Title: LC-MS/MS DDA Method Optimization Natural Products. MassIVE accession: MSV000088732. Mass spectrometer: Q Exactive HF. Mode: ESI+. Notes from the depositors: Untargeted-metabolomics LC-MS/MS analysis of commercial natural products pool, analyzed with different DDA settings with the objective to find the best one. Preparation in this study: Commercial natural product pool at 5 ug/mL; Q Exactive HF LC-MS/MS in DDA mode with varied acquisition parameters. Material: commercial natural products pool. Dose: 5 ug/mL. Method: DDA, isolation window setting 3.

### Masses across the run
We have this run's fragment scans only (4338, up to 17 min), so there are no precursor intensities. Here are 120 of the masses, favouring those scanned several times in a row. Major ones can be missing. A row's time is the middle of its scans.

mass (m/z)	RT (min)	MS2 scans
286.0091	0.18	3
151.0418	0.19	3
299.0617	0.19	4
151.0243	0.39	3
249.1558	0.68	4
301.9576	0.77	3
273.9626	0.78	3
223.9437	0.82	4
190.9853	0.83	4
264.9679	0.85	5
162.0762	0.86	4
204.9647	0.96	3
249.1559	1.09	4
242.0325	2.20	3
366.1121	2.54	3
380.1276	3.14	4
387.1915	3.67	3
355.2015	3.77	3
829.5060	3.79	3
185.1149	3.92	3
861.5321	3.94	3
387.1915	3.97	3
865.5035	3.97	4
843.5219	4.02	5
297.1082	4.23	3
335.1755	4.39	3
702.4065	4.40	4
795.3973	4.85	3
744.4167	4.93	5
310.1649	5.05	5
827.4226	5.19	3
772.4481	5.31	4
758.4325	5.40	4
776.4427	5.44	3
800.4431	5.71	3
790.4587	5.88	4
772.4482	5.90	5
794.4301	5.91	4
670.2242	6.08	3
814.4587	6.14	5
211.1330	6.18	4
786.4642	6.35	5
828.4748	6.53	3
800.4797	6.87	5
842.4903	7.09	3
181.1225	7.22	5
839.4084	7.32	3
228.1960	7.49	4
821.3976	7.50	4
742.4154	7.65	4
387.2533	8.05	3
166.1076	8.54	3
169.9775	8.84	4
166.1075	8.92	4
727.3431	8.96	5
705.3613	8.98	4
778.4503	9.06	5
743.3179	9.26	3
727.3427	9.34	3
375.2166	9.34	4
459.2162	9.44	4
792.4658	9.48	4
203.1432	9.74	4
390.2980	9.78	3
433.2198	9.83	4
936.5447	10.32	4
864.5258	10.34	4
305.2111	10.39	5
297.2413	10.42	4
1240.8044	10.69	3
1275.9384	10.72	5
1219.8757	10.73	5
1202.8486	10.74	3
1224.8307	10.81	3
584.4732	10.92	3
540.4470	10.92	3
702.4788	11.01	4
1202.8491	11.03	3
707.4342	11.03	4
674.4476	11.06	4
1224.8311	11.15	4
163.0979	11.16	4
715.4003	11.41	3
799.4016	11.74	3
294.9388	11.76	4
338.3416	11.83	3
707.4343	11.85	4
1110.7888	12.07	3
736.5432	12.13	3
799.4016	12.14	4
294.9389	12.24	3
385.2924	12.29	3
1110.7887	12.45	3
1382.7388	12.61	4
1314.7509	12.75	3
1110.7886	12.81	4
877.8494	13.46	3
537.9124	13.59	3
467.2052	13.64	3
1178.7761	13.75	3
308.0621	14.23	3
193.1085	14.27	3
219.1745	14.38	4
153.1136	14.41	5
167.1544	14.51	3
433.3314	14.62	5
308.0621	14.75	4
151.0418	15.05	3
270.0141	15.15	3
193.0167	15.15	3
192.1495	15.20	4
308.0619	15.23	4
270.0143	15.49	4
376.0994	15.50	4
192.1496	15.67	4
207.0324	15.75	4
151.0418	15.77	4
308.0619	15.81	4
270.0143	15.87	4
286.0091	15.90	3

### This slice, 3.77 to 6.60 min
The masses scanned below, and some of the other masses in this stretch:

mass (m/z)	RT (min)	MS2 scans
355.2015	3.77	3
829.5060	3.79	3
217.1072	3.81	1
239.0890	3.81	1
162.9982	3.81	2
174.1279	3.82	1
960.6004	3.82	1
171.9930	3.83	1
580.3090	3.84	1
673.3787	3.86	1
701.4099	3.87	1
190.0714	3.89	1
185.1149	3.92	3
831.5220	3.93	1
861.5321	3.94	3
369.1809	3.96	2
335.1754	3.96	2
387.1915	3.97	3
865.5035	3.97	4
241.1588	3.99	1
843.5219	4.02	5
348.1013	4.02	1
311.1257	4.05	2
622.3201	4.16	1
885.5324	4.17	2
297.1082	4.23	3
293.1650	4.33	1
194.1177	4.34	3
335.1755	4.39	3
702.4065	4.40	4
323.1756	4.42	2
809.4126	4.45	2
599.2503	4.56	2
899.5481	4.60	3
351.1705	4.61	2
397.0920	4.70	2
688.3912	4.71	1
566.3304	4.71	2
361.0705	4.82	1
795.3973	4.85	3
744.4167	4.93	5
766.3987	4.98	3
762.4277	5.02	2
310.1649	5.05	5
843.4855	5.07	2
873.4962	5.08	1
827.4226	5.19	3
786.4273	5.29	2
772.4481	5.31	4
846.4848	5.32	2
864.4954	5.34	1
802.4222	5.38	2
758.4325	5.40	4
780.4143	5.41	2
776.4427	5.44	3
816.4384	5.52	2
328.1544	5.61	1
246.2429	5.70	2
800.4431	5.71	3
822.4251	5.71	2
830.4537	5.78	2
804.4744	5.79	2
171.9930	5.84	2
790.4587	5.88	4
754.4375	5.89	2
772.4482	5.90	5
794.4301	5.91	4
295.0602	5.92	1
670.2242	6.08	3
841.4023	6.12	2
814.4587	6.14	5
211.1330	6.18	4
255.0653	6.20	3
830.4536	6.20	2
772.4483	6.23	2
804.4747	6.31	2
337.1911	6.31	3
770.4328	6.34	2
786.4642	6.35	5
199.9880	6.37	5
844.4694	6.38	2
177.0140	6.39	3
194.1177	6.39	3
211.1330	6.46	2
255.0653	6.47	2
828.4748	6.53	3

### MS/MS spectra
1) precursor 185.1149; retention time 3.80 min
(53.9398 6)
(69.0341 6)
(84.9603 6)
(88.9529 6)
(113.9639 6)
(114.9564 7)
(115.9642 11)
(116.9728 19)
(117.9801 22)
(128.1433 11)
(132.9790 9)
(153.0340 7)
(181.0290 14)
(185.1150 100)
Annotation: Likely inorganic or metal-containing ion. This scan alone may not settle the call. Confidence 0.78.

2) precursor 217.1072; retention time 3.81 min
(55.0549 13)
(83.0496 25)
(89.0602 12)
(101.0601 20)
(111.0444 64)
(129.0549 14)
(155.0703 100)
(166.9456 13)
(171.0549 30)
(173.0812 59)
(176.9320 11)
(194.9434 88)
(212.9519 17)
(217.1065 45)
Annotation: Tentatively Lactone G (AA-DEG), O=C1CCCCC(=O)OCCOCCO1 (C10H16O5, [M+H]+). This scan alone may not settle the call. Confidence 0.58.
Annotated peaks: m/z 217.1065 precursor; m/z 173.0812 C8H13O4+; m/z 155.0703 C8H11O3+; m/z 129.0549 C6H9O3+; m/z 111.0444 C6H7O2+; m/z 101.0601 C5H9O2+; m/z 89.0602 C4H9O2+; m/z 83.0496 C5H7O+; m/z 55.0549 C4H7+
Structure candidates for C10H16O5 [M+H]+, most likely first: Lactone G (AA-DEG), O=C1CCCCC(=O)OCCOCCO1, p=0.58; not listed, p=0.42

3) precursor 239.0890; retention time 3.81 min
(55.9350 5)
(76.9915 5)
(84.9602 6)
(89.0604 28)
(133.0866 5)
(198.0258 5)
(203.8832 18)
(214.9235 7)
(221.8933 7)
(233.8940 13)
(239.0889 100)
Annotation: The ion is C10H16NaO5+. Another ion of the same compound would help confirm this.

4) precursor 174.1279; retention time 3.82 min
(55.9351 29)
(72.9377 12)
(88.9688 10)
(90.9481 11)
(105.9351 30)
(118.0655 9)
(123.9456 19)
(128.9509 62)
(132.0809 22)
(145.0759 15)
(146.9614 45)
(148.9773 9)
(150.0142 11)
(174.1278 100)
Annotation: Ion formula probably C12H16N+. Much of the strong signal is not assigned to this ion.

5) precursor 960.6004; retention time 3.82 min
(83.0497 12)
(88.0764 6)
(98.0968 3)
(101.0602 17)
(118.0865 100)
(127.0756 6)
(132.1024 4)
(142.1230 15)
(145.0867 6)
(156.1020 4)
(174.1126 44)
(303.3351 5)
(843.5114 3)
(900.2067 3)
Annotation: Low-mass fragments fit 174.1126 C8H16NO3+, 142.1230 C8H16NO+, 127.0756 C7H11O2+, 118.0865 C5H12NO2+, 101.0602 C5H9O2+, 83.0497 C5H7O+.

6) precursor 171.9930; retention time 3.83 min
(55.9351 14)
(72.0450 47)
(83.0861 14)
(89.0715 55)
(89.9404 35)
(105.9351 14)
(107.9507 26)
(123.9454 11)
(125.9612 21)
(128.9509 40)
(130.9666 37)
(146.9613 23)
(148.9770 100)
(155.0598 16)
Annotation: Likely inorganic or metal-containing ion. Confidence 0.80.

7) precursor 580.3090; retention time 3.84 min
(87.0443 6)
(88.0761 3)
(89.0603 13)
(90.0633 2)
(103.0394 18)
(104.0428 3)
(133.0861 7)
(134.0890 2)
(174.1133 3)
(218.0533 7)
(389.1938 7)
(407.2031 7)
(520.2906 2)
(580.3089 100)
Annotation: Ion formula probably C28H47NNaO10+. This scan alone may not settle the call. Confidence 0.72.
Annotated peaks: m/z 580.3089 precursor; m/z 389.1938 C20H30NaO6+; m/z 174.1133 C8H16NO3+; m/z 133.0861 C6H13O3+; m/z 103.0394 C4H7O3+; m/z 89.0603 C4H9O2+; m/z 88.0761 C4H10NO+; m/z 87.0443 C4H7O2+

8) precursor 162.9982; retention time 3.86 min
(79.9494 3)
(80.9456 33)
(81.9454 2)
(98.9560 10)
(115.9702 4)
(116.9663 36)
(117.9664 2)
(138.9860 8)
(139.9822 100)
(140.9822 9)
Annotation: Likely inorganic or metal-containing ion. Confidence 0.80.

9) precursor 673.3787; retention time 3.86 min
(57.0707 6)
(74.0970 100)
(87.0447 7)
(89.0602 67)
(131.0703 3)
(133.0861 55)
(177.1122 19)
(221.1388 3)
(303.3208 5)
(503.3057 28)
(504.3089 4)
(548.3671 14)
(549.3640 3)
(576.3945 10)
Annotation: Low-mass fragments fit 133.0861 C6H13O3+, 89.0602 C4H9O2+. Often a marker: 133.0861 (polyethylene glycol unit), 89.0602 (polyethylene glycol unit); isomers are possible.

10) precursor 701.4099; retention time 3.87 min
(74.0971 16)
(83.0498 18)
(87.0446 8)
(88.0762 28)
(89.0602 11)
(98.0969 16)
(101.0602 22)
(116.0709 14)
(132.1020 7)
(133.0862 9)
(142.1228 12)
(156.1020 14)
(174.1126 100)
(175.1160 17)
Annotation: Low-mass fragments fit 174.1126 C8H16NO3+, 156.1020 C8H14NO2+, 142.1228 C8H16NO+, 133.0862 C6H13O3+, 132.1020 C6H14NO2+, 116.0709 C5H10NO2+, 101.0602 C5H9O2+, 98.0969 C6H12N+, 89.0602 C4H9O2+, 88.0762 C4H10NO+, 87.0446 C4H7O2+, 83.0498 C5H7O+.

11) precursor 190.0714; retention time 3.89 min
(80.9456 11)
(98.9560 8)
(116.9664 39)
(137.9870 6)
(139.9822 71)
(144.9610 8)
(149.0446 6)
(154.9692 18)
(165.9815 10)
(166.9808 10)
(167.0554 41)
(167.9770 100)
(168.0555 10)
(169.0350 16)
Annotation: Likely siloxane background ion. Confidence 0.95.

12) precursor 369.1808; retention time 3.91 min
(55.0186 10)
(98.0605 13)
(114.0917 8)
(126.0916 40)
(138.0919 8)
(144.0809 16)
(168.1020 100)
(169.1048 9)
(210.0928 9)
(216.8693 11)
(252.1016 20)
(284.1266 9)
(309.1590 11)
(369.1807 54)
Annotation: C21H25N2O4+; most likely C21H24N2O4 as [M+H]+. No structure assigned. Confidence 0.86.
Annotated peaks: m/z 369.1807 precursor; m/z 252.1016 C16H14NO2+; m/z 168.1020 C9H14NO2+; m/z 144.0809 C10H10N+; m/z 138.0919 C8H12NO+; m/z 126.0916 C7H12NO+; m/z 114.0917 C6H12NO+; m/z 98.0605 C5H8NO+; m/z 55.0186 C3H3O+

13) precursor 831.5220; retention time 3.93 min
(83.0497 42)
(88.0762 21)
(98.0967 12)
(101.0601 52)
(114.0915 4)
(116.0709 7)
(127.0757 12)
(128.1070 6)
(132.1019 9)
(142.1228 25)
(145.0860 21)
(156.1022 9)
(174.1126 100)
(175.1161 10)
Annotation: The ion is C42H75N2O14+. Confidence 1.00. Class: Organooxygen compounds.
Annotated peaks: m/z 174.1126 C8H16NO3+; m/z 156.1022 C8H14NO2+; m/z 145.0860 C7H13O3+; m/z 142.1228 C8H16NO+; m/z 132.1019 C6H14NO2+; m/z 128.1070 C7H14NO+; m/z 127.0757 C7H11O2+; m/z 116.0709 C5H10NO2+; m/z 114.0915 C6H12NO+; m/z 101.0601 C5H9O2+; m/z 98.0967 C6H12N+; m/z 88.0762 C4H10NO+; m/z 83.0497 C5H7O+

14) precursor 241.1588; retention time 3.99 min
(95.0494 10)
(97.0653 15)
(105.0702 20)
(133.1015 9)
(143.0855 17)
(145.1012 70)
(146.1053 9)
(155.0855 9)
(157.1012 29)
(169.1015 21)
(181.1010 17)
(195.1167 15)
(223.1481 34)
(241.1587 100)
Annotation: The ion is C17H21O+. Confidence 1.00.
Annotated peaks: m/z 241.1587 precursor; m/z 223.1481 C17H19+; m/z 195.1167 C15H15+; m/z 181.1010 C14H13+; m/z 169.1015 C13H13+; m/z 157.1012 C12H13+; m/z 155.0855 C12H11+; m/z 145.1012 C11H13+; m/z 143.0855 C11H11+; m/z 133.1015 C10H13+; m/z 105.0702 C8H9+; m/z 97.0653 C6H9O+; m/z 95.0494 C6H7O+

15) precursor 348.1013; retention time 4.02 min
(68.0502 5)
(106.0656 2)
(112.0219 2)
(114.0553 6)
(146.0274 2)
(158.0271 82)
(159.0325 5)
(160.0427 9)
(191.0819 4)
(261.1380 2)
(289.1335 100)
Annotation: C16H18N3O4S+; most likely C16H17N3O4S as [M+H]+. No structure assigned. Much of the strong signal is not assigned to this ion.

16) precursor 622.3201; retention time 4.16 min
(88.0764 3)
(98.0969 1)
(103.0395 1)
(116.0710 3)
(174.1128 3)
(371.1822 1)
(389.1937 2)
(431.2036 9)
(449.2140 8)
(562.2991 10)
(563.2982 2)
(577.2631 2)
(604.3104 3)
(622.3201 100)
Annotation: C30H49NNaO11+; most likely C30H49NO11 as [M+Na]+. No structure assigned. Confidence 0.95.
Annotated peaks: m/z 622.3201 precursor; m/z 604.3104 C30H47NNaO10+; m/z 577.2631 C28H42NaO11+; m/z 562.2991 C28H45NNaO9+; m/z 431.2036 C22H32NaO7+; m/z 389.1937 C20H30NaO6+; m/z 174.1128 C8H16NO3+; m/z 116.0710 C5H10NO2+; m/z 103.0395 C4H7O3+; m/z 98.0969 C6H12N+; m/z 88.0764 C4H10NO+

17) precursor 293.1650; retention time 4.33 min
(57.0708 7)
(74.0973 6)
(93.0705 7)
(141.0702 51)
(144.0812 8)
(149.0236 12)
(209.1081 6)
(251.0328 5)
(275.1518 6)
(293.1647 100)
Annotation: The ion is C19H21N2O+. Confidence 0.97.
Annotated peaks: m/z 293.1647 precursor; m/z 209.1081 C14H13N2+; m/z 144.0812 C10H10N+; m/z 141.0702 C11H9+; m/z 93.0705 C7H9+; m/z 74.0973 C4H12N+; m/z 57.0708 C4H9+

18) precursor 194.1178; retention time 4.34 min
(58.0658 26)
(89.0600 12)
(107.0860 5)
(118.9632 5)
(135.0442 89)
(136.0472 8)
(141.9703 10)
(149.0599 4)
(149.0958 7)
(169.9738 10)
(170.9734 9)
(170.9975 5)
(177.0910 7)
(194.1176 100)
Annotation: C11H16NO2+; most likely C11H15NO2 as [M+H]+. No structure assigned. Confidence 0.91.
Annotated peaks: m/z 194.1176 precursor; m/z 177.0910 C11H13O2+; m/z 149.0958 C10H13O+; m/z 149.0599 C9H9O2+; m/z 135.0442 C8H7O2+; m/z 107.0860 C8H11+; m/z 58.0658 C3H8N+

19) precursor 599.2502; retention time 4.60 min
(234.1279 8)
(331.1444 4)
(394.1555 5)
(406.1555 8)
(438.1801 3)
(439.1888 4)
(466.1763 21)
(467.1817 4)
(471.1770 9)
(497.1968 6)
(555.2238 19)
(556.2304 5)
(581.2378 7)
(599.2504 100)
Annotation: Ion C26H32FN10O6+; neutral C26H31FN10O6, RDBE 16; structure open.
Annotated peaks: m/z 599.2504 precursor; m/z 581.2378 C26H30FN10O5+; m/z 556.2304 C24H29FN10O5+•; m/z 555.2238 C24H28FN10O5+; m/z 497.1968 C25H22FN10O+; m/z 466.1763 C21H21FN9O3+; m/z 234.1279 C17H16N+

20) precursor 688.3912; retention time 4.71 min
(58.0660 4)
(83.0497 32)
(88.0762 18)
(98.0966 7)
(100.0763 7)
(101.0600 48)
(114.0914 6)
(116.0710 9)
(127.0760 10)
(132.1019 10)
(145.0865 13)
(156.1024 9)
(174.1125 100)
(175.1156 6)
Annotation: C34H58NO13+; most likely C34H57NO13 as [M+H]+. No structure assigned. Confidence 0.98. Class: Organooxygen compounds.
Annotated peaks: m/z 174.1125 C8H16NO3+; m/z 156.1024 C8H14NO2+; m/z 145.0865 C7H13O3+; m/z 132.1019 C6H14NO2+; m/z 127.0760 C7H11O2+; m/z 116.0710 C5H10NO2+; m/z 114.0914 C6H12NO+; m/z 101.0600 C5H9O2+; m/z 100.0763 C5H10NO+; m/z 98.0966 C6H12N+; m/z 88.0762 C4H10NO+; m/z 83.0497 C5H7O+

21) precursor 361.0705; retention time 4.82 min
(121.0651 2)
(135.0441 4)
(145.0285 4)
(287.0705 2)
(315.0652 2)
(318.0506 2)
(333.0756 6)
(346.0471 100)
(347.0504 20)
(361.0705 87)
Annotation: The ion is C21H13O6+. Possibly formed in the source. Confidence 0.97.
Annotated peaks: m/z 361.0705 precursor; m/z 333.0756 C20H13O5+; m/z 145.0285 C9H5O2+

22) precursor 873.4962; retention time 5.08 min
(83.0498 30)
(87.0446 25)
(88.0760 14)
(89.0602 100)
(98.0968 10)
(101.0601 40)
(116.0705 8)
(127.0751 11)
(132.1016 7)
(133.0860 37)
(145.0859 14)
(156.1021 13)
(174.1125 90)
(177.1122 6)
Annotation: C43H73N2O16+; most likely C43H69NO16 as [M+NH4]+. No structure assigned. Confidence 0.77.
Annotated peaks: m/z 177.1122 C8H17O4+; m/z 174.1125 C8H16NO3+; m/z 156.1021 C8H14NO2+; m/z 145.0859 C7H13O3+; m/z 133.0860 C6H13O3+; m/z 132.1016 C6H14NO2+; m/z 127.0751 C7H11O2+; m/z 116.0705 C5H10NO2+; m/z 101.0601 C5H9O2+; m/z 98.0968 C6H12N+; m/z 89.0602 C4H9O2+; m/z 88.0760 C4H10NO+; m/z 87.0446 C4H7O2+; m/z 83.0498 C5H7O+

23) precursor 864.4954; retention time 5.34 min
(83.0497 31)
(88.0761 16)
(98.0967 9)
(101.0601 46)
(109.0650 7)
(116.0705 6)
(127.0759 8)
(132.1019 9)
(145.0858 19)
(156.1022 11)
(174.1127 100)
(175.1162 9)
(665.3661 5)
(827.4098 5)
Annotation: C42H74NO17+; most likely C42H73NO17 as [M+H]+. No structure assigned. Confidence 0.97.
Annotated peaks: m/z 174.1127 C8H16NO3+; m/z 156.1022 C8H14NO2+; m/z 145.0858 C7H13O3+; m/z 132.1019 C6H14NO2+; m/z 127.0759 C7H11O2+; m/z 116.0705 C5H10NO2+; m/z 109.0650 C7H9O+; m/z 101.0601 C5H9O2+; m/z 98.0967 C6H12N+; m/z 88.0761 C4H10NO+; m/z 83.0497 C5H7O+

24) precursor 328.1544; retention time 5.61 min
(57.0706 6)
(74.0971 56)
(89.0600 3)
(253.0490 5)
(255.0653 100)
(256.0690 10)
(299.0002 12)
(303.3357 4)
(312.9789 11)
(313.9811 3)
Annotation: The ion is C19H22NO4+. Confidence 0.96.
Annotated peaks: m/z 255.0653 C15H11O4+; m/z 57.0706 C4H9+

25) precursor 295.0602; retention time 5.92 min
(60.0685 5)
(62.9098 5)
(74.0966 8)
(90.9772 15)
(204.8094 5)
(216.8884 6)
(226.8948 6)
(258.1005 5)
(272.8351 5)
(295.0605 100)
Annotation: Likely inorganic or metal-containing ion. Confidence 0.65.

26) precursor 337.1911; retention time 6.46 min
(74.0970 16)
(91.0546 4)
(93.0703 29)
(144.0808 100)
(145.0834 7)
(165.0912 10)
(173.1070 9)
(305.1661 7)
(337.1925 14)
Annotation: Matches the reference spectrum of Catharanthine. Formula C21H24N2O2, ion [M+H]+, structure C12(C(=O)OC)CC3C=C(CC)C1N(CCc1c2[nH]c2ccccc12)C3. Compound class: Ibogan-type alkaloids.
Annotated peaks: m/z 337.1925 precursor; m/z 173.1070 C11H13N2+; m/z 165.0912 C10H13O2+; m/z 144.0808 C10H10N+; m/z 93.0703 C7H9+

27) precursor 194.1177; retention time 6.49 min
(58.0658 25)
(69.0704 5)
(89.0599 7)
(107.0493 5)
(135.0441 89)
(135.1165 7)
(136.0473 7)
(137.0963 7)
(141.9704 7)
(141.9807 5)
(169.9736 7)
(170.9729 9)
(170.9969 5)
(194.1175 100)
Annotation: Tentatively (4-carboxyphenyl)methyl-trimethylazanium, C[N+](C)(C)Cc1ccc(C(=O)O)cc1 (C11H16NO2, [M]+). Confidence 0.52.
Annotated peaks: m/z 194.1175 precursor; m/z 137.0963 C9H13O+; m/z 135.1165 C10H15+; m/z 135.0441 C8H7O2+; m/z 107.0493 C7H7O+; m/z 69.0704 C5H9+; m/z 58.0658 C3H8N+
Structure candidates for C11H16NO2 [M]+, most likely first: (4-carboxyphenyl)methyl-trimethylazanium, C[N+](C)(C)Cc1ccc(C(=O)O)cc1, p=0.52; (3-carboxyphenyl)methyl-trimethylazanium, C[N+](C)(C)Cc1cccc(C(=O)O)c1, p=0.06; not listed, p=0.42

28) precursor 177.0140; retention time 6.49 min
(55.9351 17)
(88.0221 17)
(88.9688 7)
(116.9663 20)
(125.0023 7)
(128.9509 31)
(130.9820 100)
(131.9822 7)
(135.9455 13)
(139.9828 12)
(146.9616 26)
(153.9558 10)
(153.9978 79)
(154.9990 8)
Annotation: Likely inorganic or metal-containing ion. This scan alone may not settle the call. Confidence 0.78.

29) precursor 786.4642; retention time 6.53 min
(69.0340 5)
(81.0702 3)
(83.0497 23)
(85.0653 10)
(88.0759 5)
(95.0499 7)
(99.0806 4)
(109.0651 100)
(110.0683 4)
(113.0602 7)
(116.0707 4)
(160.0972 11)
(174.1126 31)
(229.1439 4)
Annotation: [M+H]+ of C40H67NO14. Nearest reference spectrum Turimycin H-5, COC1C(O)CC(=O)OC(C)CC=CC=CC(O)C(C)CC(CC=O)C1OC1OC(C)C(OC2CC(C)(O)C(OC(=O)CC(C)C)C(C)O2)C(N(C)C)C1O; the fit is partial, so an isomer is as likely. Belongs to Organic oxygen compounds / Organooxygen compounds.
Annotated peaks: m/z 229.1439 C12H21O4+; m/z 174.1126 C8H16NO3+; m/z 116.0707 C5H10NO2+; m/z 109.0651 C7H9O+; m/z 88.0759 C4H10NO+; m/z 85.0653 C5H9O+; m/z 83.0497 C5H7O+; m/z 81.0702 C6H9+

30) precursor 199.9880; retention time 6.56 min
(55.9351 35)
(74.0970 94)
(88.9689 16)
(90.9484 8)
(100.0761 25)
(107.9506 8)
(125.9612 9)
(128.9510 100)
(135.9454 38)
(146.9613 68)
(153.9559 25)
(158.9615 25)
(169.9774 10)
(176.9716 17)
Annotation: Likely inorganic or metal-containing ion. Confidence 0.80.

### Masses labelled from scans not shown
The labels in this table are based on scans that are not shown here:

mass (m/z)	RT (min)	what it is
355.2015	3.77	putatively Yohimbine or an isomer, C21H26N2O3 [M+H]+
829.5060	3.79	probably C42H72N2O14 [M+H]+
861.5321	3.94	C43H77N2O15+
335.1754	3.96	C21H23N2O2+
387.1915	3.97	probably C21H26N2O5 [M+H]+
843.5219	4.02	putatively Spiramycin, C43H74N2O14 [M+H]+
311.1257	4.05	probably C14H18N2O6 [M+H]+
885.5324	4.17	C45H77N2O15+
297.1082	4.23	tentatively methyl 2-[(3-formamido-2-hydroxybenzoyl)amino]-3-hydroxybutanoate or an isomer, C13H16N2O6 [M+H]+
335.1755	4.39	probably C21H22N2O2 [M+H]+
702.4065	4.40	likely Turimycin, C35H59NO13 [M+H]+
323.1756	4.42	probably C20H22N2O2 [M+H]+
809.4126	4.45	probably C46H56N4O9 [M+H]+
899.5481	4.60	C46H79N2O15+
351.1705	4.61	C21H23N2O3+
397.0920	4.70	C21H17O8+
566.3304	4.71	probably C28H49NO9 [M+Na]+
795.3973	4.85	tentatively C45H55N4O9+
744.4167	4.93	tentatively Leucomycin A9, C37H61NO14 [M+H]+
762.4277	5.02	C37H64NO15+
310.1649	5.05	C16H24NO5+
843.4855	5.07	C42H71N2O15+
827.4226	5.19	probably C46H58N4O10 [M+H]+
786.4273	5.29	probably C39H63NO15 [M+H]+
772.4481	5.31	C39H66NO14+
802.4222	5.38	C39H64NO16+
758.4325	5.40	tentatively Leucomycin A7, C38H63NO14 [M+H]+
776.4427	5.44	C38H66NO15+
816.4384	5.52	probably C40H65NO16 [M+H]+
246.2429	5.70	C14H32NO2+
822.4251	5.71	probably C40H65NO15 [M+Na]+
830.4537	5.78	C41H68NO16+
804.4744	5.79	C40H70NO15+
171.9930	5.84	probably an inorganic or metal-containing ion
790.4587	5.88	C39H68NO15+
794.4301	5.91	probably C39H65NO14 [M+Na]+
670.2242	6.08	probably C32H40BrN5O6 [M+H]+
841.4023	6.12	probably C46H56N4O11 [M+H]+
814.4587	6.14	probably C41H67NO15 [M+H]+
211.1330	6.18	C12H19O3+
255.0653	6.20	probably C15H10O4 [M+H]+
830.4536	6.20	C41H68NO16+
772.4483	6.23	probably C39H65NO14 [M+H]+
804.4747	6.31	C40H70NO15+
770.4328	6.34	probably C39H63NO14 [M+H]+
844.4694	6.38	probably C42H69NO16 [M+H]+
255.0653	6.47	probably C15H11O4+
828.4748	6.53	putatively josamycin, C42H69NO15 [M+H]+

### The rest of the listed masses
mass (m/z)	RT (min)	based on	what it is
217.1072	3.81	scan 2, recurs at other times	tentatively Lactone G (AA-DEG), C10H16O5 [M+H]+, usually a lab contaminant (perhaps background, or a peak's tail)
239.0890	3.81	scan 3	probably C10H16NaO5+
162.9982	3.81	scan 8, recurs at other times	probably an inorganic or metal-containing ion (perhaps background, or a peak's tail)
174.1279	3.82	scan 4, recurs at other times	tentatively C12H16N+ (the spectrum may be mixed) (perhaps background, or a peak's tail)
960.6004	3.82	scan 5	unknown
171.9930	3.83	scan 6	probably an inorganic or metal-containing ion
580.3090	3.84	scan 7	tentatively C28H47NNaO10+
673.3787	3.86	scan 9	unknown
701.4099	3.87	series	probably an ethoxylated polymer, in a series with steps of C2H4O
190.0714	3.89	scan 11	probably a siloxane background ion
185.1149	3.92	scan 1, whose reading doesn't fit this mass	unknown
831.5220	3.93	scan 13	C42H75N2O14+
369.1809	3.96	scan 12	probably C21H24N2O4 [M+H]+
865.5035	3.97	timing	probably [M+Na]+ of the molecule that gives 843.5219 (putatively Spiramycin)
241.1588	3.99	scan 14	C17H21O+
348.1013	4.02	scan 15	probably C16H17N3O4S [M+H]+ (the spectrum may be mixed)
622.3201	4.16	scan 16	probably C30H49NO11 [M+Na]+
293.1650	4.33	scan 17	C19H21N2O+
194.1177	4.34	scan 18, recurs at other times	probably C11H15NO2 [M+H]+ (perhaps background, or a peak's tail)
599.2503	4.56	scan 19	C26H32FN10O6+
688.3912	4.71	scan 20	probably C34H57NO13 [M+H]+
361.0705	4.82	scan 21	C21H13O6+
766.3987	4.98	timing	probably [M+Na]+ of the molecule that gives 744.4167 (tentatively Leucomycin A9)
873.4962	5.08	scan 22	probably C43H69NO16 [M+NH4]+
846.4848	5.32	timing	probably [M+H-H2O]+ of the molecule that gives 864.4954 (C42H73NO17)
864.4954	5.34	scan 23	probably C42H73NO17 [M+H]+
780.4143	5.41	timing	probably [M+Na]+ of the molecule that gives 758.4325 (tentatively Leucomycin A7)
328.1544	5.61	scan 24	C19H22NO4+
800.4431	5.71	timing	probably [M+H]+ of the molecule that gives 822.4251 (C40H65NO15)
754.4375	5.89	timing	probably [M+H-H2O]+ of the molecule that gives 794.4301 (C39H65NO14)
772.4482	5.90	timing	probably [M+H]+ of the molecule that gives 794.4301 (C39H65NO14)
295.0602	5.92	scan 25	probably an inorganic or metal-containing ion
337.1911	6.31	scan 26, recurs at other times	putatively Catharanthine, C21H24N2O2 [M+H]+ (perhaps background, or a peak's tail)
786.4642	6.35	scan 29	tentatively Turimycin H-5 or an isomer, C40H67NO14 [M+H]+
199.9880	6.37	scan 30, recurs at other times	probably an inorganic or metal-containing ion (perhaps background, or a peak's tail)
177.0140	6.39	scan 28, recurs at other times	probably an inorganic or metal-containing ion (perhaps background, or a peak's tail)
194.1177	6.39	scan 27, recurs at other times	tentatively (4-carboxyphenyl)methyl-trimethylazanium, C11H16NO2 [M]+, usually a lab contaminant (perhaps background, or a peak's tail)
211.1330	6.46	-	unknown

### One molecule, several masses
- At 4.02 min, 2 masses probably come from one molecule, putatively Spiramycin (C43H74N2O14): 843.5219 [M+H]+ and 865.5035 [M+Na]+.
- At 4.93 min, 2 masses probably come from one molecule, tentatively Leucomycin A9 (C37H61NO14): 744.4167 [M+H]+ and 766.3987 [M+Na]+.
- At 5.34 min, 2 masses probably come from one molecule, C42H73NO17: 864.4954 [M+H]+ and 846.4848 [M+H-H2O]+.
- At 5.40 min, 2 masses probably come from one molecule, tentatively Leucomycin A7 (C38H63NO14): 758.4325 [M+H]+ and 780.4143 [M+Na]+.
- At 5.71 min, 2 masses probably come from one molecule, C40H65NO15: 822.4251 [M+Na]+ and 800.4431 [M+H]+.
- At 5.91 min, 3 masses probably come from one molecule, C39H65NO14: 794.4301 [M+Na]+, 772.4482 [M+H]+ and 754.4375 [M+H-H2O]+.